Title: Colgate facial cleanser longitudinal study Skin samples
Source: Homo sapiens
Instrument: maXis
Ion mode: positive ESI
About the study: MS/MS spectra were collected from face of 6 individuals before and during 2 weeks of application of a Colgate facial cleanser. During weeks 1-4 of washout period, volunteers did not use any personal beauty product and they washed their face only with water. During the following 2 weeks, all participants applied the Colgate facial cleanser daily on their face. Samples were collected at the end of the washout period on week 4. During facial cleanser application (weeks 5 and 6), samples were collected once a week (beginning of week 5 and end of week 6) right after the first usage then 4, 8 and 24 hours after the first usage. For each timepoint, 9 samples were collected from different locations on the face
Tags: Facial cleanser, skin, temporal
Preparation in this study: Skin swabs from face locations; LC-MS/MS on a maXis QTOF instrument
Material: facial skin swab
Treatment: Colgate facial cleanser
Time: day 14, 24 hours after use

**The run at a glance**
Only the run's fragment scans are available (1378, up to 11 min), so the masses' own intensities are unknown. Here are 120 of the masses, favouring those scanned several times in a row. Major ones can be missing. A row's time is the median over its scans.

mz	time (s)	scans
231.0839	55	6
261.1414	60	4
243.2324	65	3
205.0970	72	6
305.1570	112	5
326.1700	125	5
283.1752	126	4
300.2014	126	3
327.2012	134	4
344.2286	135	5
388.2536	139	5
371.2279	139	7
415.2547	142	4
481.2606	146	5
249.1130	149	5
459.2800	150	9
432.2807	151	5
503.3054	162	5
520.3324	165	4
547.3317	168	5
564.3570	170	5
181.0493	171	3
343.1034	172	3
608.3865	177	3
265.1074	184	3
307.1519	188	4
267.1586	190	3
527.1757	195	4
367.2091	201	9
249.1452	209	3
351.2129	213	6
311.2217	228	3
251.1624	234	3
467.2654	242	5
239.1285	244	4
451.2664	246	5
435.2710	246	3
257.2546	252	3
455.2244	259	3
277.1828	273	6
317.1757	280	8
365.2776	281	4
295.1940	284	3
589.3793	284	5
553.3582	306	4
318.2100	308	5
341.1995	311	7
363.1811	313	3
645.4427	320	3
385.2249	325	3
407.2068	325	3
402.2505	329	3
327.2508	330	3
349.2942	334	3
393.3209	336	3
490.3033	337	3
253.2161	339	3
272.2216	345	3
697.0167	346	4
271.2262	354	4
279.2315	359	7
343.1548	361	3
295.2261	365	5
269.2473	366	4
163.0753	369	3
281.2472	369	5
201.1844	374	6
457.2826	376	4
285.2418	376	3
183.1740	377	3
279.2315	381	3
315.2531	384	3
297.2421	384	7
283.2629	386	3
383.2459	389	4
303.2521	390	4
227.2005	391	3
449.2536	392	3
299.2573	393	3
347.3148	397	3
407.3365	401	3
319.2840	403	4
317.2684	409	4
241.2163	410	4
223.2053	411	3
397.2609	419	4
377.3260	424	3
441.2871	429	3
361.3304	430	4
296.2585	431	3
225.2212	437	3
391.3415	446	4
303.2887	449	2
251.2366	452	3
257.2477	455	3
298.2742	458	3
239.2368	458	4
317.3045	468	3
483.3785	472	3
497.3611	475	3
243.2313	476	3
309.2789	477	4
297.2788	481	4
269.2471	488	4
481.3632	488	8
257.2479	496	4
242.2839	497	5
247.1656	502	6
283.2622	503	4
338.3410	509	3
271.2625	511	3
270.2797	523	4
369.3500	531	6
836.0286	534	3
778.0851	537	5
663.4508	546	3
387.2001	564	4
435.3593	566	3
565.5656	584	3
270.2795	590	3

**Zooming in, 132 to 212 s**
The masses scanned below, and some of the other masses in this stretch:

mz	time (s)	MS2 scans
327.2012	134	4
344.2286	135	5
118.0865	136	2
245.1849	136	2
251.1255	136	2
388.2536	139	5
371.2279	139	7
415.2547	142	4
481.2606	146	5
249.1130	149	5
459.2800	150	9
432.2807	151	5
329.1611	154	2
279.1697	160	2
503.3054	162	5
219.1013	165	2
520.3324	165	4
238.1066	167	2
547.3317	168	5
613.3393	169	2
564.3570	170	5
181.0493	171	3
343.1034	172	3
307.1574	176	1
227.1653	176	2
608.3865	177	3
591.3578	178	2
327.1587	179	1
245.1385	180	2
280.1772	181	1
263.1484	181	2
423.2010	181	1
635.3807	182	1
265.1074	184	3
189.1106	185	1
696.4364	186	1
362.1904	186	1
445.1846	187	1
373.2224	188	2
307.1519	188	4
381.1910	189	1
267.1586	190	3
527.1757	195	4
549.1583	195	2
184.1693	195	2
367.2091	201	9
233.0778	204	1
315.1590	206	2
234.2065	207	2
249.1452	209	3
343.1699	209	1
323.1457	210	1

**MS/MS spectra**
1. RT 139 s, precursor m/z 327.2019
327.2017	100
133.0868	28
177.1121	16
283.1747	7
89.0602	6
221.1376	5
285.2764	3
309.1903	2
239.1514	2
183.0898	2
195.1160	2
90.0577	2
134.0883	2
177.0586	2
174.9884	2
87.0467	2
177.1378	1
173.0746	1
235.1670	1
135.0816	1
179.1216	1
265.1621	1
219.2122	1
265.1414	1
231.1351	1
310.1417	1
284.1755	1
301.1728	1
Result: [M+H]+ of C14H30O8: heptaethylene glycol, OCCOCCOCCOCCOCCOCCOCCO.
Ranked candidates for C14H30O8 [M+H]+:
heptaethylene glycol, OCCOCCOCCOCCOCCOCCOCCO (0.91)
none of these (0.09)

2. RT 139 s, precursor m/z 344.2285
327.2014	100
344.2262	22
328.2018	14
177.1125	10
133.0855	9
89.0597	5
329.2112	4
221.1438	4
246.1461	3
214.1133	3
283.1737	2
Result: Comes out with scan 1, and the two masses fit one molecule, C14H30O8, as [M+H]+ there and [M+NH4]+ here. Assigned product ions: 327.2014 C14H31O8+, 177.1125 C8H17O4+, 133.0855 C6H13O3+, 89.0597 C4H9O2+. [M+NH4]+ of C14H30O8: heptaethylene glycol, OCCOCCOCCOCCOCCOCCOCCO.
Ranked candidates for C14H30O8 [M+NH4]+:
heptaethylene glycol, OCCOCCOCCOCCOCCOCCOCCO (0.96)
none of these (0.04)

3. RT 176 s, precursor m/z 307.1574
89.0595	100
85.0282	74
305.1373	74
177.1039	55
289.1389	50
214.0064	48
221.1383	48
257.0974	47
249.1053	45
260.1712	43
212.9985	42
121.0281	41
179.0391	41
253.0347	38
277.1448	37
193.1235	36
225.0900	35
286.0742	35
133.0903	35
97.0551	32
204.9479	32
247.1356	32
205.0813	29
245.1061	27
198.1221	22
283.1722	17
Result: Precursor loses C2H4O2 to 247.1356. Fragments with one fitting formula: 89.0595 C4H9O2+, 85.0282 C4H5O2+. Formula: undetermined. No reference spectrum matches.

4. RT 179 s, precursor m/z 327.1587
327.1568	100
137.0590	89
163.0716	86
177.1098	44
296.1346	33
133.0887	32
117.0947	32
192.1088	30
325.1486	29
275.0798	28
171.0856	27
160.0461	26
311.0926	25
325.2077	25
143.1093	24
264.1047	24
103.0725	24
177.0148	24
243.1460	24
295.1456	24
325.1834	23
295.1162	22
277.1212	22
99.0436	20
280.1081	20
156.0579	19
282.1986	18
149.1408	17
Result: Composition C20H23O4+; not identified further. A better scan would help confirm this. Much of the strong signal is not assigned to this ion.

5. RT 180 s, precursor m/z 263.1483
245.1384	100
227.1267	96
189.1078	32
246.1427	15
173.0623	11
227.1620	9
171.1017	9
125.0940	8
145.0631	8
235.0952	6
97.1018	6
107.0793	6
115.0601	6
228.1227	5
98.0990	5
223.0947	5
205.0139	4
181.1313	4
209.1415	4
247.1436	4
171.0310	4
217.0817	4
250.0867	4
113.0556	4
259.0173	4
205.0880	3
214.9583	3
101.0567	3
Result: Precursor loses H2O to 245.1384, 2 H2O to 227.1267. Likely formula C12H22O6 ([M+H]+, ion C12H23O6+). A better scan would help confirm this.

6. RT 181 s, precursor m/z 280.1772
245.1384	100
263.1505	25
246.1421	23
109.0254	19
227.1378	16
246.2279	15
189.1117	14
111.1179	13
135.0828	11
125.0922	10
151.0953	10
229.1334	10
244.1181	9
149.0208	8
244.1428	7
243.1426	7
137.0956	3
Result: Comes out with scan 5, and the two masses fit one molecule, C12H22O6, as [M+H]+ there and [M+NH4]+ here. Without that clue: Precursor loses NH3 to 263.1505. Fragments with one fitting formula: 111.1179 C8H15+. Candidate ion formulas, none certain: C12H26NO6+ 0.13. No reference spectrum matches.

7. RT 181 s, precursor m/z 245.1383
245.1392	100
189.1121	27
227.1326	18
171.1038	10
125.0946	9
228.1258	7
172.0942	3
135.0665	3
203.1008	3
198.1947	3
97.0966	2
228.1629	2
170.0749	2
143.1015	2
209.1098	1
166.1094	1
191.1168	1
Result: Elutes with scan 5, and the two masses fit one molecule, C12H22O6, as [M+H]+ there and [M+H-H2O]+ here. The ion is then C12H21O5+.

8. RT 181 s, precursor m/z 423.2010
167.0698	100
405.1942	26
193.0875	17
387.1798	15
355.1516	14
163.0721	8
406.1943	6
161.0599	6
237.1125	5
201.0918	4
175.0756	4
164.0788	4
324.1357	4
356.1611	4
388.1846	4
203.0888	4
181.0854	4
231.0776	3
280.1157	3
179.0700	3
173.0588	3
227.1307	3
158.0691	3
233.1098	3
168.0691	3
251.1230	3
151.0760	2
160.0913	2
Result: Precursor loses 2 H2O to 387.1798. Tentatively 5,5'-Dimethoxysecoisolariciresinol, COc1cc(CC(CO)C(CO)Cc2cc(OC)c(O)c(OC)c2)cc(OC)c1O (C22H30O8, [M+H]+).
Ranked candidates for C22H30O8 [M+H]+:
5,5'-Dimethoxysecoisolariciresinol, COc1cc(CC(CO)C(CO)Cc2cc(OC)c(O)c(OC)c2)cc(OC)c1O (0.55)
none of these (0.45)

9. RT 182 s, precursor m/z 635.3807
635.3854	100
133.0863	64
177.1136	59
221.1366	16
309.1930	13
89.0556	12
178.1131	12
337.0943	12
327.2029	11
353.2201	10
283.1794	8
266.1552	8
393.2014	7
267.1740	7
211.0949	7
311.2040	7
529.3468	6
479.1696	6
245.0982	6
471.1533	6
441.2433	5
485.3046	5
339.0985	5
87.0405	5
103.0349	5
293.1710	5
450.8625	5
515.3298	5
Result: [M+H]+ of C28H58O15, probably HO-PEG14-OH, OCCOCCOCCOCCOCCOCCOCCOCCOCCOCCOCCOCCOCCOCCO.

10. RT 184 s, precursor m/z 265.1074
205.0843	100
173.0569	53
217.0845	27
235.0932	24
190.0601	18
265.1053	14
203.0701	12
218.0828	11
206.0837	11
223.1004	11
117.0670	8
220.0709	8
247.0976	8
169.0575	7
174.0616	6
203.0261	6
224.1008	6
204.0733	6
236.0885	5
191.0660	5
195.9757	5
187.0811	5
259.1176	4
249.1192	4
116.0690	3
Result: Composition C14H17O5+; not identified further. A better scan would help confirm this.

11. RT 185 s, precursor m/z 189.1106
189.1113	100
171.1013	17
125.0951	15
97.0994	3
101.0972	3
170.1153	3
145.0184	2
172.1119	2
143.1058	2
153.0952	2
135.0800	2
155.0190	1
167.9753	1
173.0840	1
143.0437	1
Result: Precursor loses H2O to 171.1013, CH2O2 to 143.1058, CH2O2 + H2O to 125.0951. Tentatively Azelaic acid, O=C(O)CCCCCCCC(=O)O (C9H16O4, [M+H]+). Class: Fatty Acyls.
Ranked candidates for C9H16O4 [M+H]+:
Azelaic acid, O=C(O)CCCCCCCC(=O)O (0.65)
none of these (0.35)

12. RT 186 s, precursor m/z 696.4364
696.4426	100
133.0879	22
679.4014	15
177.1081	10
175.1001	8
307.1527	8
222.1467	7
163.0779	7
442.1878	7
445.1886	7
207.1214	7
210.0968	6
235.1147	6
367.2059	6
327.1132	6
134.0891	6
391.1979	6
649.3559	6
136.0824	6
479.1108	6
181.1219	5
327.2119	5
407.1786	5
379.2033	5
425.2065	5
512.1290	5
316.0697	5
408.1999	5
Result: Tentative composition C30H66NO16+. A better scan would help confirm this.

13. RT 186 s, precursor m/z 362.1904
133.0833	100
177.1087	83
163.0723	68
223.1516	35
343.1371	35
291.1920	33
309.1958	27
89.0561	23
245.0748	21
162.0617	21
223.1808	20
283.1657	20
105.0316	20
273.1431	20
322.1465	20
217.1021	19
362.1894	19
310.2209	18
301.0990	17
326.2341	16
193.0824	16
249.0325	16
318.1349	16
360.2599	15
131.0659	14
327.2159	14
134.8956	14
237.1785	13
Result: Tentative composition C18H29NNaO5+. Another ion of the same compound would help confirm this. Much of the strong signal is not assigned to this ion.

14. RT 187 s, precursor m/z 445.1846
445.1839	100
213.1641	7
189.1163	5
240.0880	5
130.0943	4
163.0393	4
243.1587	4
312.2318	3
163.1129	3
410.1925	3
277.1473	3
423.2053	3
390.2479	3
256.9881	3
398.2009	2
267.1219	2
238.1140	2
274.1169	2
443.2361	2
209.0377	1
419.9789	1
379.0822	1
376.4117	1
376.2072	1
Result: Tentative composition C22H30NaO8+. A better scan would help confirm this.

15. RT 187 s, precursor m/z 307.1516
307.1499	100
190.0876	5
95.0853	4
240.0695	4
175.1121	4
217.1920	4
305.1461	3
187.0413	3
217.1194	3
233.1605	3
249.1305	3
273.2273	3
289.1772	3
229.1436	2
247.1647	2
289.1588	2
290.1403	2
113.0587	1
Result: Tentative composition C15H24NaO5+. A better scan would help confirm this.

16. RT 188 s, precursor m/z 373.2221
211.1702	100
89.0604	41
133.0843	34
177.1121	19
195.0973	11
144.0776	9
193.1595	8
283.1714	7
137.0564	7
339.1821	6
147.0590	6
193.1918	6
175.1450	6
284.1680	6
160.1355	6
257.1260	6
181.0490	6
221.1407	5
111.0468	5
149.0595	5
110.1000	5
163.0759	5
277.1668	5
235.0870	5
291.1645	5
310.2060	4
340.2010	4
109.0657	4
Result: Precursor loses C6H10O5 to 211.1702. Likely formula C19H32O7 ([M+H]+, ion C19H33O7+).
Ranked candidates for C19H32O7 [M+H]+:
Megastigm-5-en-4-one 9-glucoside, CC1=C(CCC(C)OC2OC(CO)C(O)C(O)C2O)C(C)(C)CCC1=O (0.21)
none of these (0.79)

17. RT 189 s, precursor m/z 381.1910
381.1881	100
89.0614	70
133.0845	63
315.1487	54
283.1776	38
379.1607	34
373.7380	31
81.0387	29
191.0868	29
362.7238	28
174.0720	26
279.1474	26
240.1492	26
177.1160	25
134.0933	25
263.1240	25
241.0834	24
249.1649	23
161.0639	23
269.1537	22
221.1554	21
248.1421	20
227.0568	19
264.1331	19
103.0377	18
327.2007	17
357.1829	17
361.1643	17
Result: Tentative composition C20H29O7+. This spectrum alone may not be enough to confirm it. Much of the strong signal is not assigned to this ion.

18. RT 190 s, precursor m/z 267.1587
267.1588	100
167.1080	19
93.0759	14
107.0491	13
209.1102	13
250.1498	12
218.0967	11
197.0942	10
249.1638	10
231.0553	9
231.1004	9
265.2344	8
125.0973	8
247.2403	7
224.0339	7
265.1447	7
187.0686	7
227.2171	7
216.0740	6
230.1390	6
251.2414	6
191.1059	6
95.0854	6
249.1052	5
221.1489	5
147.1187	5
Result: Likely formula C15H22O4 ([M+H]+, ion C15H23O4+).

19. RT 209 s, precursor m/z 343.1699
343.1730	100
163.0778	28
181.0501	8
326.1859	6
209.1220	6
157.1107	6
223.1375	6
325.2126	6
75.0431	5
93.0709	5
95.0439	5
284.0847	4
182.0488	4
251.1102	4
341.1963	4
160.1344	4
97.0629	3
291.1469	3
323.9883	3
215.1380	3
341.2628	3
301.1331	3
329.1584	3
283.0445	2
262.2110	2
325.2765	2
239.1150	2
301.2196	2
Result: Fragments with one fitting formula: 93.0709 C7H9+, 75.0431 C3H7O2+. Formula: undetermined. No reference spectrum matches.

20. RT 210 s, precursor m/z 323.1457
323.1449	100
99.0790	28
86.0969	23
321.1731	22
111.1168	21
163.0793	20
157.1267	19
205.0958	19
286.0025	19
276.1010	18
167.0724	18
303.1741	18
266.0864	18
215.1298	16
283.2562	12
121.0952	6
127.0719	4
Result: Fragments with one fitting formula: 111.1168 C8H15+, 86.0969 C5H12N+. Formula: undetermined. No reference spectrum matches.

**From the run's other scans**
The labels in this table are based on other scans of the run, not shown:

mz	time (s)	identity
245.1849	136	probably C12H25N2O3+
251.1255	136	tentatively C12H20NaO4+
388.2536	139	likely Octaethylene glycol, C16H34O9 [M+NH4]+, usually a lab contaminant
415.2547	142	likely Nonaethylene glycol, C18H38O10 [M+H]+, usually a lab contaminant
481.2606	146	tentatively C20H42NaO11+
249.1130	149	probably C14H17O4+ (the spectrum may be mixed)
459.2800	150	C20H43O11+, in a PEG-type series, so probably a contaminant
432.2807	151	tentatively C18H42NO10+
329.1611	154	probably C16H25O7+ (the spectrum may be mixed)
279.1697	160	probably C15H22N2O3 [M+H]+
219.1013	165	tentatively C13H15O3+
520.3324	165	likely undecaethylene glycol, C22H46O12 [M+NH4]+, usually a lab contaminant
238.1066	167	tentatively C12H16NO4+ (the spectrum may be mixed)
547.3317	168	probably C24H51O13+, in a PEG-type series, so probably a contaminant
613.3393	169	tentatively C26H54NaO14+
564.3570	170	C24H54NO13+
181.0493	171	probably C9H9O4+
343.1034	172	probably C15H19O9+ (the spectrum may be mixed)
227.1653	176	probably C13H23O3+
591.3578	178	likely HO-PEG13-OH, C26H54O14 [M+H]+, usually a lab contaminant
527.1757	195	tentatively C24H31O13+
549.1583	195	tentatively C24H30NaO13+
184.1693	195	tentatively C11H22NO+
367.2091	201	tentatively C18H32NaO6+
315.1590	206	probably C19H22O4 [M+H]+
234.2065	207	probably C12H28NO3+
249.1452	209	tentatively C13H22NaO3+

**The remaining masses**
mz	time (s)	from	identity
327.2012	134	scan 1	heptaethylene glycol, C14H30O8 [M+H]+, usually a lab contaminant
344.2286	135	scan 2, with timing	probably [M+NH4]+ of the molecule that gives 327.2012 (heptaethylene glycol), usually a lab contaminant
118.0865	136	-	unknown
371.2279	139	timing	probably [M+H]+ of the molecule that gives 388.2536 (likely Octaethylene glycol), usually a lab contaminant
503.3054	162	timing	probably [M+H]+ of the molecule that gives 520.3324 (likely undecaethylene glycol), usually a lab contaminant
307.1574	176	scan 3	unknown
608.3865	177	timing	probably [M+NH4]+ of the molecule that gives 591.3578 (likely HO-PEG13-OH), usually a lab contaminant
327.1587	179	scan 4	probably C20H23O4+ (the spectrum may be mixed)
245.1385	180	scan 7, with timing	probably [M+H-H2O]+ of the molecule that gives 263.1484 (C12H22O6)
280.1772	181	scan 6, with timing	probably [M+NH4]+ of the molecule that gives 263.1484 (C12H22O6)
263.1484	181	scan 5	probably C12H22O6 [M+H]+
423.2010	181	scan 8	tentatively 5,5'-Dimethoxysecoisolariciresinol, C22H30O8 [M+H]+
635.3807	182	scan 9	likely HO-PEG14-OH, C28H58O15 [M+H]+, usually a lab contaminant
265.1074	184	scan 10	probably C14H17O5+
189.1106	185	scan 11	tentatively Azelaic acid, C9H16O4 [M+H]+
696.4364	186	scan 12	tentatively C30H66NO16+
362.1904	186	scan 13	tentatively C18H29NNaO5+ (the spectrum may be mixed)
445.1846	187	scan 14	tentatively C22H30NaO8+
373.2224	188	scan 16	probably C19H32O7 [M+H]+
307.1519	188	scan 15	tentatively C15H24NaO5+
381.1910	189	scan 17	tentatively C20H29O7+ (the spectrum may be mixed)
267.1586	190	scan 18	probably C15H22O4 [M+H]+
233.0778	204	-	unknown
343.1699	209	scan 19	unknown
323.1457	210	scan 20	unknown

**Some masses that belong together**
- At 134 s, 2 masses probably come from one molecule, heptaethylene glycol (C14H30O8), usually a lab contaminant: 327.2012 [M+H]+ and 344.2286 [M+NH4]+.
- At 139 s, 2 masses probably come from one molecule, likely Octaethylene glycol (C16H34O9), usually a lab contaminant: 388.2536 [M+NH4]+ and 371.2279 [M+H]+.
- At 165 s, 2 masses probably come from one molecule, likely undecaethylene glycol (C22H46O12), usually a lab contaminant: 520.3324 [M+NH4]+ and 503.3054 [M+H]+.
- At 178 s, 2 masses probably come from one molecule, likely HO-PEG13-OH (C26H54O14), usually a lab contaminant: 591.3578 [M+H]+ and 608.3865 [M+NH4]+.
- At 181 s, 3 masses probably come from one molecule, C12H22O6: 263.1484 [M+H]+, 280.1772 [M+NH4]+ and 245.1385 [M+H-H2O]+.